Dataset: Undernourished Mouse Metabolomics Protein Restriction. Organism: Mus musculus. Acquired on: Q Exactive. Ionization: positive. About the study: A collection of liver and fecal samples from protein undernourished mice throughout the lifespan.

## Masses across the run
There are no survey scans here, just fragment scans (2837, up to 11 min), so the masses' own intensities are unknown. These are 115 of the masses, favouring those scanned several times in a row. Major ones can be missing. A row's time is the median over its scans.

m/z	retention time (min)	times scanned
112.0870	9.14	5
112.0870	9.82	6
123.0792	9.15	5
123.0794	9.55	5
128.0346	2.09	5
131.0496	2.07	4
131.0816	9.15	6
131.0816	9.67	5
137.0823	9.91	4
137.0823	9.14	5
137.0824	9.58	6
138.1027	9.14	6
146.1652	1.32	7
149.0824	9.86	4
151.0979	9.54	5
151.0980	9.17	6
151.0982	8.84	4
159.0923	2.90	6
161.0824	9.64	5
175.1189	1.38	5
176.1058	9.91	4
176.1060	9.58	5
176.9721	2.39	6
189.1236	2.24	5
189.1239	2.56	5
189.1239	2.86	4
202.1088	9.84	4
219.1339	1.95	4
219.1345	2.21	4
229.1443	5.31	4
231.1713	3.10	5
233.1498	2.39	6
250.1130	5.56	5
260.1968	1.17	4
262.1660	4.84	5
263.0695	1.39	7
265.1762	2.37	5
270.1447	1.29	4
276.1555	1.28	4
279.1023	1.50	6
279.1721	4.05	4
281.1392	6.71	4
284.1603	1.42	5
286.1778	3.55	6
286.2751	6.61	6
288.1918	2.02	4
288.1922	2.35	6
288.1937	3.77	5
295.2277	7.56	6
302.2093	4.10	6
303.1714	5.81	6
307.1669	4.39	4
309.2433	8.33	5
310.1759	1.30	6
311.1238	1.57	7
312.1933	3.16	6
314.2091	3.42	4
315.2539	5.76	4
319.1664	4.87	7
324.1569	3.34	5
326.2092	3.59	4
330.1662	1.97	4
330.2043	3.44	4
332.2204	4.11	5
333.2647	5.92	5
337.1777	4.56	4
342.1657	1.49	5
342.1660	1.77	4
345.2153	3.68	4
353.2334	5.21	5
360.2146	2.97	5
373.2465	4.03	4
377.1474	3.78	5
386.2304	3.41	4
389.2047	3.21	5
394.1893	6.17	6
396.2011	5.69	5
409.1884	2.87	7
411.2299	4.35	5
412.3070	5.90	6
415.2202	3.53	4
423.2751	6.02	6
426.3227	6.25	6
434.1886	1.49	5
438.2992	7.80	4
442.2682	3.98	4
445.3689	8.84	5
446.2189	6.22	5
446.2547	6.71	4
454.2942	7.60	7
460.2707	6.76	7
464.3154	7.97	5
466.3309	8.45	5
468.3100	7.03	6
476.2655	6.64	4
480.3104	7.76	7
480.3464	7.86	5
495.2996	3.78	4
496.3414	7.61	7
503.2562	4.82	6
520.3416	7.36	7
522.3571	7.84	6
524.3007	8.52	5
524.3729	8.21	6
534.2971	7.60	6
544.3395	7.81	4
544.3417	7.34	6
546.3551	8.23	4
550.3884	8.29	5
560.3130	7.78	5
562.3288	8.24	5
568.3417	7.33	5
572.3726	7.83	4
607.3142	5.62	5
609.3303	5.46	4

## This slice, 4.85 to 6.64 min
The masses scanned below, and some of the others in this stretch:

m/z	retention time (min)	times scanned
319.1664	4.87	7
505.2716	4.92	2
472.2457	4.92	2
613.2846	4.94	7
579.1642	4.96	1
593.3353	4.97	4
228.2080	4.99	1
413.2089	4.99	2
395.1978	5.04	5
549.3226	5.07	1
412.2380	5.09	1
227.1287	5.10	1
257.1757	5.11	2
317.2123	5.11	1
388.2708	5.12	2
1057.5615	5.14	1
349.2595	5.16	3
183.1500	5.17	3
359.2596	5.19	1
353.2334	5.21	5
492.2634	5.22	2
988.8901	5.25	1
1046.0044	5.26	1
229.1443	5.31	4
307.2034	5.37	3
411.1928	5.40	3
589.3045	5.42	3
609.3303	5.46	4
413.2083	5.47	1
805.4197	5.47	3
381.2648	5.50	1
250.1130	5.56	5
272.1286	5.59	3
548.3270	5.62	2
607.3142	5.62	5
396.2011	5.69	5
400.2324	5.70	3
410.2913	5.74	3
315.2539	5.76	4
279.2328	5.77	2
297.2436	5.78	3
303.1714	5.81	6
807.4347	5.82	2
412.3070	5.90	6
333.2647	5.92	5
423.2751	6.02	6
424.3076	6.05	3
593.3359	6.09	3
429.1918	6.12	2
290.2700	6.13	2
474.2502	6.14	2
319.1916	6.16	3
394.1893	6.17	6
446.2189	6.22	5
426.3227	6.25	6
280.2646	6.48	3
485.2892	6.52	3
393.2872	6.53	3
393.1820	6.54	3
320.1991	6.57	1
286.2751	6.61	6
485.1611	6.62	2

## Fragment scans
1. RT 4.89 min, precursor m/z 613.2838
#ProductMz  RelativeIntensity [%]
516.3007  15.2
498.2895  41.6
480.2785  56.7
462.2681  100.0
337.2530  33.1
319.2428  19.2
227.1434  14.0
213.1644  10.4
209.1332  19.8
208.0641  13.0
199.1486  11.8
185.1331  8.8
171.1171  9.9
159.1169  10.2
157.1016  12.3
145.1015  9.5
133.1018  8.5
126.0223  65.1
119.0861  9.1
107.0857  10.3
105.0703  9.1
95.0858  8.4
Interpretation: [M+NH4]+ of C26H45NO10S2; a weak lead is 3-Sulfocholyltaurine, CC(CCC(=O)NCCS(=O)(=O)O)C1CCC2C3C(O)CC4CC(OS(=O)(=O)O)CCC4(C)C3CC(O)C12C or something close to it. Confidence 0.52. Class: Steroids and steroid derivatives.
Assigned peaks:
  516.3007 C26H46NO7S+
  227.1434 C16H19O+
  213.1644 C16H21+
  208.0641 C7H14NO4S+
  199.1486 C15H19+
  185.1331 C14H17+
  171.1171 C13H15+
  159.1169 C12H15+
  157.1016 C12H13+
  145.1015 C11H13+
  133.1018 C10H13+
  126.0223 C2H8NO3S+
  119.0861 C9H11+
  107.0857 C8H11+
  105.0703 C8H9+
  95.0858 C7H11+
Possible structures for C26H45NO10S2 [M+NH4]+ (probability):
  3-Sulfocholyltaurine, CC(CCC(=O)NCCS(=O)(=O)O)C1CCC2C3C(O)CC4CC(OS(=O)(=O)O)CCC4(C)C3CC(O)C12C (0.26)
  CC(CCC(=O)NCCS(=O)(=O)O)C1CCC2C3C(OS(=O)(=O)O)CC4CC(O)CCC4(C)C3CC(O)C12C (0.16)
  not listed (0.58)

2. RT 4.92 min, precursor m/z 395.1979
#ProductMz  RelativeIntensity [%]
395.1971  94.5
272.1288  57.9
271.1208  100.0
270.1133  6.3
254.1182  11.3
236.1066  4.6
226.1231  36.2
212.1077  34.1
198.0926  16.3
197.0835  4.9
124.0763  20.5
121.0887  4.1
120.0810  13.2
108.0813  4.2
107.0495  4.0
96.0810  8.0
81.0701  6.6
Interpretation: Candidate ion formulas, none certain: C23H27N2O4+ 0.73. Top candidate: [M+H]+ of C23H26N2O4. If C23H27N2O4+: assigned product ions: 272.1288 C16H18NO3+, 270.1133 C16H16NO3+, 254.1182 C16H16NO2+, 236.1066 C16H14NO+, 226.1231 C15H16NO+, 212.1077 C14H14NO+, 198.0926 C13H12NO+, 124.0763 C7H10NO+, 120.0810 C8H10N+, 108.0813 C7H10N+, 107.0495 C7H7O+, 96.0810 C6H10N+, 81.0701 C6H9+.

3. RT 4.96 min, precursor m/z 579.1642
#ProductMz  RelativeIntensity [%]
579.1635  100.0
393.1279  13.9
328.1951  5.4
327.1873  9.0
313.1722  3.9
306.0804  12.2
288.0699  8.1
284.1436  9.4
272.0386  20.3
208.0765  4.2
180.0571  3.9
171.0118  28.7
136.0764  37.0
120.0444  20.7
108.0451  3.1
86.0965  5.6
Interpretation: Ion formula C30H31N2O6S2+; adduct and structure open. Confidence 0.93. Class: Benzene and substituted derivatives.
Assigned peaks:
  579.1635 precursor
  393.1279 C22H21N2O3S+
  328.1951 C23H24N2+•
  327.1873 C23H23N2+
  313.1722 C22H21N2+
  306.0804 C15H16NO4S+
  288.0699 C15H14NO3S+
  284.1436 C21H18N+
  272.0386 C14H10NO3S+
  208.0765 C14H10NO+
  171.0118 C7H7O3S+
  136.0764 C8H10NO+
  120.0444 C7H6NO+
  108.0451 C6H6NO+
  86.0965 C5H12N+

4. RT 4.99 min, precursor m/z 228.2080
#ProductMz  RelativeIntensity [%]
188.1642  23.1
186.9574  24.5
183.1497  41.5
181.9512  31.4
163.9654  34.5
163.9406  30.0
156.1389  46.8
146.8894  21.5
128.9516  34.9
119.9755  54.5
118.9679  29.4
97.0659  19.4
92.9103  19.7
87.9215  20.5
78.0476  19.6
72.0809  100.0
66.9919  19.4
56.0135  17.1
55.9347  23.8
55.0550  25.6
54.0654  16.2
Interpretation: Ion formula C12H26N3O+; adduct and structure open. A better scan would help confirm this.

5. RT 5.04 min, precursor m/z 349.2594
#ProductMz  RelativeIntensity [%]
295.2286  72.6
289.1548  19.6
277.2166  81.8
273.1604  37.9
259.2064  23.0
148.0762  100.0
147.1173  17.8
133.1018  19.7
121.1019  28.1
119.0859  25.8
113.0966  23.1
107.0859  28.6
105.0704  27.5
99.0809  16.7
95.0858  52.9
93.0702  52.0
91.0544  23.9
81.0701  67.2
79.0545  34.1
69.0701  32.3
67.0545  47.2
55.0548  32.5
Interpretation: Ion C18H37O6+, likely [M+H]+ of C18H36O6; structure open. Confidence 0.95. Class: Fatty Acyls.
Assigned peaks:
  295.2286 C18H31O3+
  277.2166 C18H29O2+
  259.2064 C18H27O+
  147.1173 C11H15+
  133.1018 C10H13+
  121.1019 C9H13+
  119.0859 C9H11+
  113.0966 C7H13O+
  107.0859 C8H11+
  105.0704 C8H9+
  99.0809 C6H11O+
  95.0858 C7H11+
  93.0702 C7H9+
  91.0544 C7H7+
  81.0701 C6H9+
  79.0545 C6H7+
  69.0701 C5H9+
  67.0545 C5H7+
  55.0548 C4H7+
Possible structures for C18H36O6 [M+H]+ (probability):
  9,10,12,13-Tetrahydroxyoctadecanoic acid, CCCCCC(O)C(O)CC(O)C(O)CCCCCCCC(=O)O (0.19)
  O=C(O)CCCCCCCC(O)CCC(O)C(O)CCCCCO (in silico) (0.05)
  not listed (0.76)

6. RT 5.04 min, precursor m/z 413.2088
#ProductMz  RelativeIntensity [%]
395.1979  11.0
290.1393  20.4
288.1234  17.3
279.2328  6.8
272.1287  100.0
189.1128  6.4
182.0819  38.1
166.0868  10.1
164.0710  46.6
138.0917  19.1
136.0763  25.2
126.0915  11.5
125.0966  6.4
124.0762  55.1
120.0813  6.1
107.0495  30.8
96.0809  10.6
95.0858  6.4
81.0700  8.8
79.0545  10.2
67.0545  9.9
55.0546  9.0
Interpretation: Tentative composition C23H29N2O5+. Confidence 0.69.
Assigned peaks:
  395.1979 C23H27N2O4+
  290.1393 C16H20NO4+
  288.1234 C16H18NO4+
  272.1287 C16H18NO3+
  189.1128 C9H17O4+
  182.0819 C9H12NO3+
  166.0868 C9H12NO2+
  164.0710 C9H10NO2+
  138.0917 C8H12NO+
  136.0763 C8H10NO+
  126.0915 C7H12NO+
  125.0966 C8H13O+
  124.0762 C7H10NO+
  120.0813 C8H10N+
  107.0495 C7H7O+
  96.0809 C6H10N+
  95.0858 C7H11+
  81.0700 C6H9+
  79.0545 C6H7+
  67.0545 C5H7+
  55.0546 C4H7+

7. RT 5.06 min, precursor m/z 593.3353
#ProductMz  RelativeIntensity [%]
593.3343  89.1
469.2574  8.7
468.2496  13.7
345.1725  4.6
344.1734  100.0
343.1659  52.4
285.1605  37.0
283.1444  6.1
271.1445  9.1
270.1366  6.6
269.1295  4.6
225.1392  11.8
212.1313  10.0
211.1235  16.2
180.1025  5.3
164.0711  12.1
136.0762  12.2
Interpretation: Ion C33H45N4O6+, likely [M+H]+ of C33H44N4O6; structure open. Confidence 0.74. Class: Tetrapyrroles and derivatives.
Assigned peaks:
  593.3343 precursor
  468.2496 C26H34N3O5+
  344.1734 C19H24N2O4+•
  343.1659 C19H23N2O4+
  285.1605 C17H21N2O2+
  283.1444 C17H19N2O2+
  271.1445 C16H19N2O2+
  269.1295 C16H17N2O2+
  225.1392 C15H17N2+
  211.1235 C14H15N2+
  180.1025 C10H14NO2+
  164.0711 C9H10NO2+
  136.0762 C8H10NO+
Possible structures for C33H44N4O6 [M+H]+ (probability):
  CCC1=C(C)C(CC2=NC(=Cc3[nH]c(CC4NC(=O)C(C)C4CC)c(C)c3CCC(=O)O)C(CCC(=O)O)=C2C)NC1=O (in silico) (0.17)
  not listed (0.83)

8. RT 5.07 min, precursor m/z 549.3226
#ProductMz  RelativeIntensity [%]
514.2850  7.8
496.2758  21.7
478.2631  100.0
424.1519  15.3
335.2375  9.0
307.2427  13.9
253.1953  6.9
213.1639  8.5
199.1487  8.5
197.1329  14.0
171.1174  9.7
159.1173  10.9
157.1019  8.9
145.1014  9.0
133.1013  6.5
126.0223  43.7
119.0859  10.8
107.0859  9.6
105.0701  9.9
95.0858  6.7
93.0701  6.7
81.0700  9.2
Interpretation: [M+NH4]+ of C26H45NO8S; a weak lead is CC(CC(O)C(=O)NCCS(=O)(=O)O)C1CCC2C3C(O)CC4CC(O)CCC4(C)C3CC(O)C12C or something close to it. Confidence 0.51. Class: Steroids and steroid derivatives.
Assigned peaks:
  514.2850 C26H44NO7S+
  496.2758 C26H42NO6S+
  478.2631 C26H40NO5S+
  253.1953 C19H25+
  213.1639 C16H21+
  199.1487 C15H19+
  197.1329 C15H17+
  171.1174 C13H15+
  159.1173 C12H15+
  157.1019 C12H13+
  145.1014 C11H13+
  133.1013 C10H13+
  126.0223 C2H8NO3S+
  119.0859 C9H11+
  107.0859 C8H11+
  105.0701 C8H9+
  95.0858 C7H11+
  93.0701 C7H9+
  81.0700 C6H9+
Possible structures for C26H45NO8S [M+NH4]+ (probability):
  CC(CC(O)C(=O)NCCS(=O)(=O)O)C1CCC2C3C(O)CC4CC(O)CCC4(C)C3CC(O)C12C (0.25)
  CC(CC(O)C(=O)NCCS(=O)(=O)O)C1CC(O)C2C3C(O)CC4CC(O)CCC4(C)C3CCC12C (0.07)
  not listed (0.68)

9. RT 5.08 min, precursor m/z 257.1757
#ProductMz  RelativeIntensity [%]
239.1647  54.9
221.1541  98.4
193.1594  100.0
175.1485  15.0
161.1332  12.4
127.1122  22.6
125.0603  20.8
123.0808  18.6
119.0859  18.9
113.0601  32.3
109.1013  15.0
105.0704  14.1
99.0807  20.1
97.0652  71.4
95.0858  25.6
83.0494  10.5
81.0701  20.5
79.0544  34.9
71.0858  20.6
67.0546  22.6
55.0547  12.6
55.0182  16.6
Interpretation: Ion C14H25O4+, likely [M+H]+ of C14H24O4; structure open. Confidence 0.93.
Assigned peaks:
  239.1647 C14H23O3+
  221.1541 C14H21O2+
  193.1594 C13H21O+
  175.1485 C13H19+
  161.1332 C12H17+
  127.1122 C8H15O+
  125.0603 C7H9O2+
  123.0808 C8H11O+
  119.0859 C9H11+
  113.0601 C6H9O2+
  109.1013 C8H13+
  105.0704 C8H9+
  99.0807 C6H11O+
  97.0652 C6H9O+
  95.0858 C7H11+
  83.0494 C5H7O+
  81.0701 C6H9+
  79.0544 C6H7+
  71.0858 C5H11+
  67.0546 C5H7+
  55.0547 C4H7+
  55.0182 C3H3O+

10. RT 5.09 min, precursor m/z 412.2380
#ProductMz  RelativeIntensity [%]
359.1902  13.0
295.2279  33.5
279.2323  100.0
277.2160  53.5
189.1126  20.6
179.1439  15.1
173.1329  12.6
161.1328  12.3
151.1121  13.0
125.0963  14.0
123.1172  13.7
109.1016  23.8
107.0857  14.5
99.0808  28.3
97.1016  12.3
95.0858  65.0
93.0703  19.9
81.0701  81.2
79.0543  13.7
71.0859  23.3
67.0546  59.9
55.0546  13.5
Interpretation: Ion C18H38NO7S+, likely [M+NH4]+ of C18H34O7S; structure open. Confidence 0.85.
Assigned peaks:
  359.1902 C18H31O5S+
  189.1126 C9H17O4+
  179.1439 C12H19O+
  173.1329 C13H17+
  161.1328 C12H17+
  151.1121 C10H15O+
  125.0963 C8H13O+
  123.1172 C9H15+
  109.1016 C8H13+
  107.0857 C8H11+
  99.0808 C6H11O+
  97.1016 C7H13+
  95.0858 C7H11+
  93.0703 C7H9+
  81.0701 C6H9+
  79.0543 C6H7+
  71.0859 C5H11+
  67.0546 C5H7+
  55.0546 C4H7+

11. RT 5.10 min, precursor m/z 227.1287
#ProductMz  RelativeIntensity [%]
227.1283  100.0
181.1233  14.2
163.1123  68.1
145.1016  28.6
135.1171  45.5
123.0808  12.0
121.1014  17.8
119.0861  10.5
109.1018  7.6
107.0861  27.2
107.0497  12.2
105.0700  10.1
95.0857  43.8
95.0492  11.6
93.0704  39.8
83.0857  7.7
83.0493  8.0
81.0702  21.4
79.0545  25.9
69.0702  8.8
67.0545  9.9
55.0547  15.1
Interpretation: Ion formula C12H19O4+; adduct and structure open. Confidence 1.00.
Assigned peaks:
  227.1283 precursor
  181.1233 C11H17O2+
  163.1123 C11H15O+
  145.1016 C11H13+
  135.1171 C10H15+
  123.0808 C8H11O+
  121.1014 C9H13+
  119.0861 C9H11+
  109.1018 C8H13+
  107.0861 C8H11+
  107.0497 C7H7O+
  105.0700 C8H9+
  95.0857 C7H11+
  95.0492 C6H7O+
  93.0704 C7H9+
  83.0857 C6H11+
  83.0493 C5H7O+
  81.0702 C6H9+
  79.0545 C6H7+
  69.0702 C5H9+
  67.0545 C5H7+
  55.0547 C4H7+

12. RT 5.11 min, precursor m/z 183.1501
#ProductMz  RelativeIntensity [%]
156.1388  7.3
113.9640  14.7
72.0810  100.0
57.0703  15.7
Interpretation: Ion C10H19N2O+, likely [M+H]+ of C10H18N2O; structure open. Confidence 0.97.
Assigned peaks:
  156.1388 C9H18NO+
  72.0810 C4H10N+
  57.0703 C4H9+

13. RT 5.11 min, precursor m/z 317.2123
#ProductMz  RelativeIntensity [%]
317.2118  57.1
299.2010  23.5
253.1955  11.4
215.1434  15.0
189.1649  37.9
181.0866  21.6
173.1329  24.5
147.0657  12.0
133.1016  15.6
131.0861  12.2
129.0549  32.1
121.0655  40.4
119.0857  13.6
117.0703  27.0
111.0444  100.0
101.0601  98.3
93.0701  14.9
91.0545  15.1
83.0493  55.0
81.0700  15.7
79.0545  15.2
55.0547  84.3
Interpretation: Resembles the [M+H]+ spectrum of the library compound (CCC=CCC(O)C=CC1C(O)CC2OC(=CCCCC(=O)O)CC21, m/z 351.2166); the precursor differs by -H2O2. That gives C20H28O3 ([M+H]+). The link is tentative.
Assigned peaks:
  317.2118 precursor
  299.2010 C20H27O2+
  181.0866 C10H13O3+
  131.0861 C10H11+
  129.0549 C6H9O3+
  121.0655 C8H9O+
  119.0857 C9H11+
  117.0703 C9H9+
  111.0444 C6H7O2+
  101.0601 C5H9O2+
  93.0701 C7H9+
  91.0545 C7H7+
  83.0493 C5H7O+
  81.0700 C6H9+
  79.0545 C6H7+
  55.0547 C4H7+

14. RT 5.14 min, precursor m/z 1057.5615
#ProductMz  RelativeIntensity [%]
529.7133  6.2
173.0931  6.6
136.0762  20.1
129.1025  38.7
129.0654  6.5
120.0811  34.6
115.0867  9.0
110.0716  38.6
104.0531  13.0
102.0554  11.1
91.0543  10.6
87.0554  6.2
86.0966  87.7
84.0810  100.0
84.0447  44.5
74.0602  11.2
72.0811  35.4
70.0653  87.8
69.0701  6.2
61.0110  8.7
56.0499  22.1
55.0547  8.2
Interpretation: Low-mass fragments fit 136.0762 C8H10NO+, 129.0654 C5H9N2O2+, 120.0811 C8H10N+, 115.0867 C5H11N2O+, 110.0716 C5H8N3+, 102.0554 C4H8NO2+, 91.0543 C7H7+, 87.0554 C3H7N2O+, 86.0966 C5H12N+, 84.0810 C5H10N+, 84.0447 C4H6NO+, 74.0602 C3H8NO+, 72.0811 C4H10N+, 70.0653 C4H8N+, 69.0701 C5H9+, 56.0499 C3H6N+, 55.0547 C4H7+. Possible markers: 136.0762 (tyrosine immonium), 120.0811 (phenylalanine immonium), 110.0716 (histidine immonium).

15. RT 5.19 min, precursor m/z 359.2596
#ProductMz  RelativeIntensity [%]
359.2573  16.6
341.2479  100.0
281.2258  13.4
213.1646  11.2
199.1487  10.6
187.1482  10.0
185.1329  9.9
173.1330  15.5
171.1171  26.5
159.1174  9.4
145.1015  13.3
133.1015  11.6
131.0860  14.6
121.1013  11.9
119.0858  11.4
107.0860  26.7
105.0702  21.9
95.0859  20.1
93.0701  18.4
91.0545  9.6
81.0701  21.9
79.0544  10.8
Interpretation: Ion formula C23H35O3+; adduct and structure open. Confidence 1.00. Class: Steroids and steroid derivatives.
Assigned peaks:
  359.2573 precursor
  341.2479 C23H33O2+
  281.2258 C21H29+
  213.1646 C16H21+
  199.1487 C15H19+
  187.1482 C14H19+
  185.1329 C14H17+
  173.1330 C13H17+
  171.1171 C13H15+
  159.1174 C12H15+
  145.1015 C11H13+
  133.1015 C10H13+
  131.0860 C10H11+
  121.1013 C9H13+
  119.0858 C9H11+
  107.0860 C8H11+
  105.0702 C8H9+
  95.0859 C7H11+
  93.0701 C7H9+
  91.0545 C7H7+
  81.0701 C6H9+
  79.0544 C6H7+

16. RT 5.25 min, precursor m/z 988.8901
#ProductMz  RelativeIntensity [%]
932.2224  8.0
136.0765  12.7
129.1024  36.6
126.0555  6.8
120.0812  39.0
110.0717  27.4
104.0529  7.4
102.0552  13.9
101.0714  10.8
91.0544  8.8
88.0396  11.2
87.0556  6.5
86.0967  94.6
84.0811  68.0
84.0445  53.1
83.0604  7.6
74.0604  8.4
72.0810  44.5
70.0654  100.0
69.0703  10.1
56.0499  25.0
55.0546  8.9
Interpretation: Low-mass fragments fit 136.0765 C8H10NO+, 126.0555 C6H8NO2+, 120.0812 C8H10N+, 102.0552 C4H8NO2+, 101.0714 C4H9N2O+, 91.0544 C7H7+, 88.0396 C3H6NO2+, 87.0556 C3H7N2O+, 86.0967 C5H12N+, 84.0811 C5H10N+, 84.0445 C4H6NO+, 83.0604 C4H7N2+, 74.0604 C3H8NO+, 72.0810 C4H10N+, 70.0654 C4H8N+, 69.0703 C5H9+, 56.0499 C3H6N+, 55.0546 C4H7+. Possible markers: 120.0812 (phenylalanine immonium), 86.0967 (leucine or isoleucine immonium), 84.0811 (lysine or pipecolate immonium).

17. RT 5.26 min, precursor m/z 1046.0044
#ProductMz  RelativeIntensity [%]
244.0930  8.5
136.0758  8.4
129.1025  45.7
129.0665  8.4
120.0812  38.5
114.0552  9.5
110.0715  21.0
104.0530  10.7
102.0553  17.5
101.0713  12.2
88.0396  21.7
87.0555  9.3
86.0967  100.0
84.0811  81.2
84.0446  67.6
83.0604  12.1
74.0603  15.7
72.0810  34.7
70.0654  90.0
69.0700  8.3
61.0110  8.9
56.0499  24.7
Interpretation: Low-mass fragments fit 129.0665 C5H9N2O2+, 120.0812 C8H10N+, 114.0552 C5H8NO2+, 110.0715 C5H8N3+, 102.0553 C4H8NO2+, 101.0713 C4H9N2O+, 88.0396 C3H6NO2+, 87.0555 C3H7N2O+, 86.0967 C5H12N+, 84.0811 C5H10N+, 84.0446 C4H6NO+, 83.0604 C4H7N2+, 74.0603 C3H8NO+, 72.0810 C4H10N+, 70.0654 C4H8N+, 69.0700 C5H9+, 56.0499 C3H6N+. Possible markers: 120.0812 (phenylalanine immonium), 110.0715 (histidine immonium), 86.0967 (leucine or isoleucine immonium).

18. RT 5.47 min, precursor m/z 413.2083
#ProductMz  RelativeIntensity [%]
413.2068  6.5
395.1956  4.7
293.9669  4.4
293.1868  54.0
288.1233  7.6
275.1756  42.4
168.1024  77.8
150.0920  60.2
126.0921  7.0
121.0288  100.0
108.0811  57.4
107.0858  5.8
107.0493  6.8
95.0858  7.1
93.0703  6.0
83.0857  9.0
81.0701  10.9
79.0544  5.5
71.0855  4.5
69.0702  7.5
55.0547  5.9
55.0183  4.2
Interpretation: Ion formula C23H29N2O5+; adduct and structure open. Confidence 0.97.
Assigned peaks:
  413.2068 precursor
  395.1956 C23H27N2O4+
  293.1868 C16H25N2O3+
  288.1233 C16H18NO4+
  275.1756 C16H23N2O2+
  168.1024 C9H14NO2+
  150.0920 C9H12NO+
  126.0921 C7H12NO+
  121.0288 C7H5O2+
  108.0811 C7H10N+
  107.0858 C8H11+
  107.0493 C7H7O+
  95.0858 C7H11+
  93.0703 C7H9+
  83.0857 C6H11+
  81.0701 C6H9+
  79.0544 C6H7+
  71.0855 C5H11+
  69.0702 C5H9+
  55.0547 C4H7+
  55.0183 C3H3O+

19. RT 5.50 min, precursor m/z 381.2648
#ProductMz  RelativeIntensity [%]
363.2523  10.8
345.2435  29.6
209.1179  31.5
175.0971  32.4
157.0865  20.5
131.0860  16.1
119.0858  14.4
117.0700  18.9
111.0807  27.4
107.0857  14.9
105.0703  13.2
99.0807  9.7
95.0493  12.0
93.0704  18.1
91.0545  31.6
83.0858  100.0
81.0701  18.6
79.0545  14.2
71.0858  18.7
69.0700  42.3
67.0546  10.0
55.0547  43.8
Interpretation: Ion formula C22H37O5+; adduct and structure open. Confidence 0.99. Class: Fatty Acyls.
Assigned peaks:
  363.2523 C22H35O4+
  345.2435 C22H33O3+
  209.1179 C12H17O3+
  175.0971 C8H15O4+
  157.0865 C8H13O3+
  131.0860 C10H11+
  119.0858 C9H11+
  117.0700 C9H9+
  111.0807 C7H11O+
  107.0857 C8H11+
  105.0703 C8H9+
  99.0807 C6H11O+
  95.0493 C6H7O+
  93.0704 C7H9+
  91.0545 C7H7+
  83.0858 C6H11+
  81.0701 C6H9+
  79.0545 C6H7+
  71.0858 C5H11+
  69.0700 C5H9+
  67.0546 C5H7+
  55.0547 C4H7+

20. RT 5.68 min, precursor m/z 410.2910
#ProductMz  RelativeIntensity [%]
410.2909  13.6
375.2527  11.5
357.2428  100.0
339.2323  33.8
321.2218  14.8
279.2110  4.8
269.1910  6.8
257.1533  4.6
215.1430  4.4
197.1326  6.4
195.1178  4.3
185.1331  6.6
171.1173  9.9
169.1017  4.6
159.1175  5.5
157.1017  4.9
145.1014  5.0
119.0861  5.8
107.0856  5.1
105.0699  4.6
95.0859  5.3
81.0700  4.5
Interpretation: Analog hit: 3-Dehydrocholic acid | CC(CCC(=O)O)C1CCC2C3C(O)CC4CC(=O)CCC4(C)C3CC(O)C12C | [M+NH4]+ | delta -14.0157 | -CH2. So [M+NH4]+ of C23H36O5. Treat the relationship as a lead only.
Assigned peaks:
  410.2909 precursor
  357.2428 C23H33O3+
  339.2323 C23H31O2+
  321.2218 C23H29O+
  197.1326 C15H17+
  185.1331 C14H17+
  171.1173 C13H15+
  169.1017 C13H13+
  159.1175 C12H15+
  157.1017 C12H13+
  145.1014 C11H13+
  119.0861 C9H11+
  107.0856 C8H11+
  105.0699 C8H9+
  95.0859 C7H11+
  81.0700 C6H9+

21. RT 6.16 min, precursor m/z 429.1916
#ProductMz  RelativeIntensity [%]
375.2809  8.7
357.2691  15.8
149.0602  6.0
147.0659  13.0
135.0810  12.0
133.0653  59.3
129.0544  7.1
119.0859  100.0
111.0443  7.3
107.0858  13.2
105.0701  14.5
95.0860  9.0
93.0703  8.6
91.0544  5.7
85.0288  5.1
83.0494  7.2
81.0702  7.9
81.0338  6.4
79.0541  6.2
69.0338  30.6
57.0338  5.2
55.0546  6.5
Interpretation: Ion formula C24H29O7+; adduct and structure open. Confidence 0.94.
Assigned peaks:
  149.0602 C9H9O2+
  147.0659 C6H11O4+
  135.0810 C9H11O+
  133.0653 C9H9O+
  129.0544 C6H9O3+
  119.0859 C9H11+
  111.0443 C6H7O2+
  107.0858 C8H11+
  105.0701 C8H9+
  95.0860 C7H11+
  93.0703 C7H9+
  91.0544 C7H7+
  85.0288 C4H5O2+
  83.0494 C5H7O+
  81.0702 C6H9+
  81.0338 C5H5O+
  79.0541 C6H7+
  69.0338 C4H5O+
  57.0338 C3H5O+
  55.0546 C4H7+

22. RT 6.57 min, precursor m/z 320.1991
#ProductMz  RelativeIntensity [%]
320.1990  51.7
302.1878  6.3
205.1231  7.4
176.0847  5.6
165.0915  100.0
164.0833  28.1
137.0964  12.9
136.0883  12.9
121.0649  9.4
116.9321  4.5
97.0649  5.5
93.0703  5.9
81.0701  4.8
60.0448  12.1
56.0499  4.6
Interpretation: C15H31NO4P+ fits the precursor's mass; [M+H]+ of C15H30NO4P. Structure not assigned.
Assigned peaks:
  320.1990 precursor
  302.1878 C15H29NO3P+
  137.0964 C9H13O+
  121.0649 C8H9O+
  97.0649 C6H9O+
  93.0703 C7H9+
  81.0701 C6H9+
  60.0448 C2H6NO+
  56.0499 C3H6N+

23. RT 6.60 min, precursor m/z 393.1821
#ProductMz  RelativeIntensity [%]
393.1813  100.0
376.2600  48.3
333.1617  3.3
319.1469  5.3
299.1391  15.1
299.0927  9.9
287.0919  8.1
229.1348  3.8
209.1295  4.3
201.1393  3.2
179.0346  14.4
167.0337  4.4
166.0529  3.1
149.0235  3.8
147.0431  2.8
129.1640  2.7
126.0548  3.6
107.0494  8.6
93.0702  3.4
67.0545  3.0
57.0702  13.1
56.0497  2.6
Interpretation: Tentative composition C23H25N2O4+. A better scan would help confirm this.

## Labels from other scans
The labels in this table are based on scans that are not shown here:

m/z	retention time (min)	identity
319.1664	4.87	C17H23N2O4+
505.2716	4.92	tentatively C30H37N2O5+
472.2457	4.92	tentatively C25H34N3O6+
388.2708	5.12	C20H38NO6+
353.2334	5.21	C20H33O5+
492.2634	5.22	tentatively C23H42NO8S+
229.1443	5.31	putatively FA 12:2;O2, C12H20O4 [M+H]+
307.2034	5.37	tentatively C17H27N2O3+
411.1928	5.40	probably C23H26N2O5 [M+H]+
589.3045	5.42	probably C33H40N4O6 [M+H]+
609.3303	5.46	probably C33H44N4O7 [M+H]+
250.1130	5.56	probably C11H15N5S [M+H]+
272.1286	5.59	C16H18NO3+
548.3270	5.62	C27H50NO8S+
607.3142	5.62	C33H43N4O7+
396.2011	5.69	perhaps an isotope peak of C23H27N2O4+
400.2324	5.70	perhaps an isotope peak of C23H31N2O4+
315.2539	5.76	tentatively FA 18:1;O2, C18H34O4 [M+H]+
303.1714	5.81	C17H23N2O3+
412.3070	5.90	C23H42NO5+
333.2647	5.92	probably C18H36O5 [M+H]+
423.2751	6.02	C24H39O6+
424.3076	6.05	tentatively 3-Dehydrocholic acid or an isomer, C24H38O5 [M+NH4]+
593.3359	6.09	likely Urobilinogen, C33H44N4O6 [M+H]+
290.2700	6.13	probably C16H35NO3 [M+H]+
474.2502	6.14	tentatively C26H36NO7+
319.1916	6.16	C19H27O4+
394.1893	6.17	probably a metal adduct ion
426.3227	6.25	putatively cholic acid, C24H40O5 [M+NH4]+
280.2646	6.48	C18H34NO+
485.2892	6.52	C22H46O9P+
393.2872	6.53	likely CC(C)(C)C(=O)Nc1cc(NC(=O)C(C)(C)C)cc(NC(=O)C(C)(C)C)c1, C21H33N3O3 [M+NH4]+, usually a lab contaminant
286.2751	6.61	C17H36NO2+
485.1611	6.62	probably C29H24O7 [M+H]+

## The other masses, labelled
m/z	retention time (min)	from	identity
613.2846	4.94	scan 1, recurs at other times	tentatively 3-Sulfocholyltaurine or an isomer, C26H45NO10S2 [M+NH4]+ (perhaps background, or a peak's tail)
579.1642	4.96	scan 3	C30H31N2O6S2+
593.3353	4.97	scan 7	probably C33H44N4O6 [M+H]+
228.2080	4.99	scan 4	probably C12H26N3O+
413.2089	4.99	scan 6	tentatively C23H29N2O5+
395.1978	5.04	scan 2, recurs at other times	unassigned (perhaps background, or a peak's tail)
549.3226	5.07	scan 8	tentatively CC(CC(O)C(=O)NCCS(=O)(=O)O)C1CCC2C3C(O)CC4CC(O)CCC4(C)C3CC(O)C12C or an isomer, C26H45NO8S [M+NH4]+
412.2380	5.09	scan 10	probably C18H34O7S [M+NH4]+
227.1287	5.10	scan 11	C12H19O4+
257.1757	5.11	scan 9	probably C14H24O4 [M+H]+
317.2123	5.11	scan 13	probably C20H28O3 [M+H]+
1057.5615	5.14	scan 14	unassigned
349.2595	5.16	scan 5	probably C18H36O6 [M+H]+
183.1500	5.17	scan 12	probably C10H18N2O [M+H]+
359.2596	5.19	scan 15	C23H35O3+
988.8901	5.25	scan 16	unassigned
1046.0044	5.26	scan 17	unassigned
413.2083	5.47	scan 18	C23H29N2O5+
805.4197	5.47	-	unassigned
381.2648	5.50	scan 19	C22H37O5+
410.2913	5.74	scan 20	probably C23H36O5 [M+NH4]+
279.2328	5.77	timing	probably [M+H-2H2O]+ of the molecule that gives 315.2539 (tentatively FA 18:1;O2)
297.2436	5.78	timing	probably [M+H-H2O]+ of the molecule that gives 315.2539 (tentatively FA 18:1;O2)
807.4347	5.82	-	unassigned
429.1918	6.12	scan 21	C24H29O7+
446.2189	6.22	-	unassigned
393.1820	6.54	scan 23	tentatively C23H25N2O4+
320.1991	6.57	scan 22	probably C15H30NO4P [M+H]+

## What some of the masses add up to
- At 5.76 min, 3 masses probably come from one molecule, tentatively FA 18:1;O2 (C18H34O4): 315.2539 [M+H]+, 297.2436 [M+H-H2O]+ and 279.2328 [M+H-2H2O]+.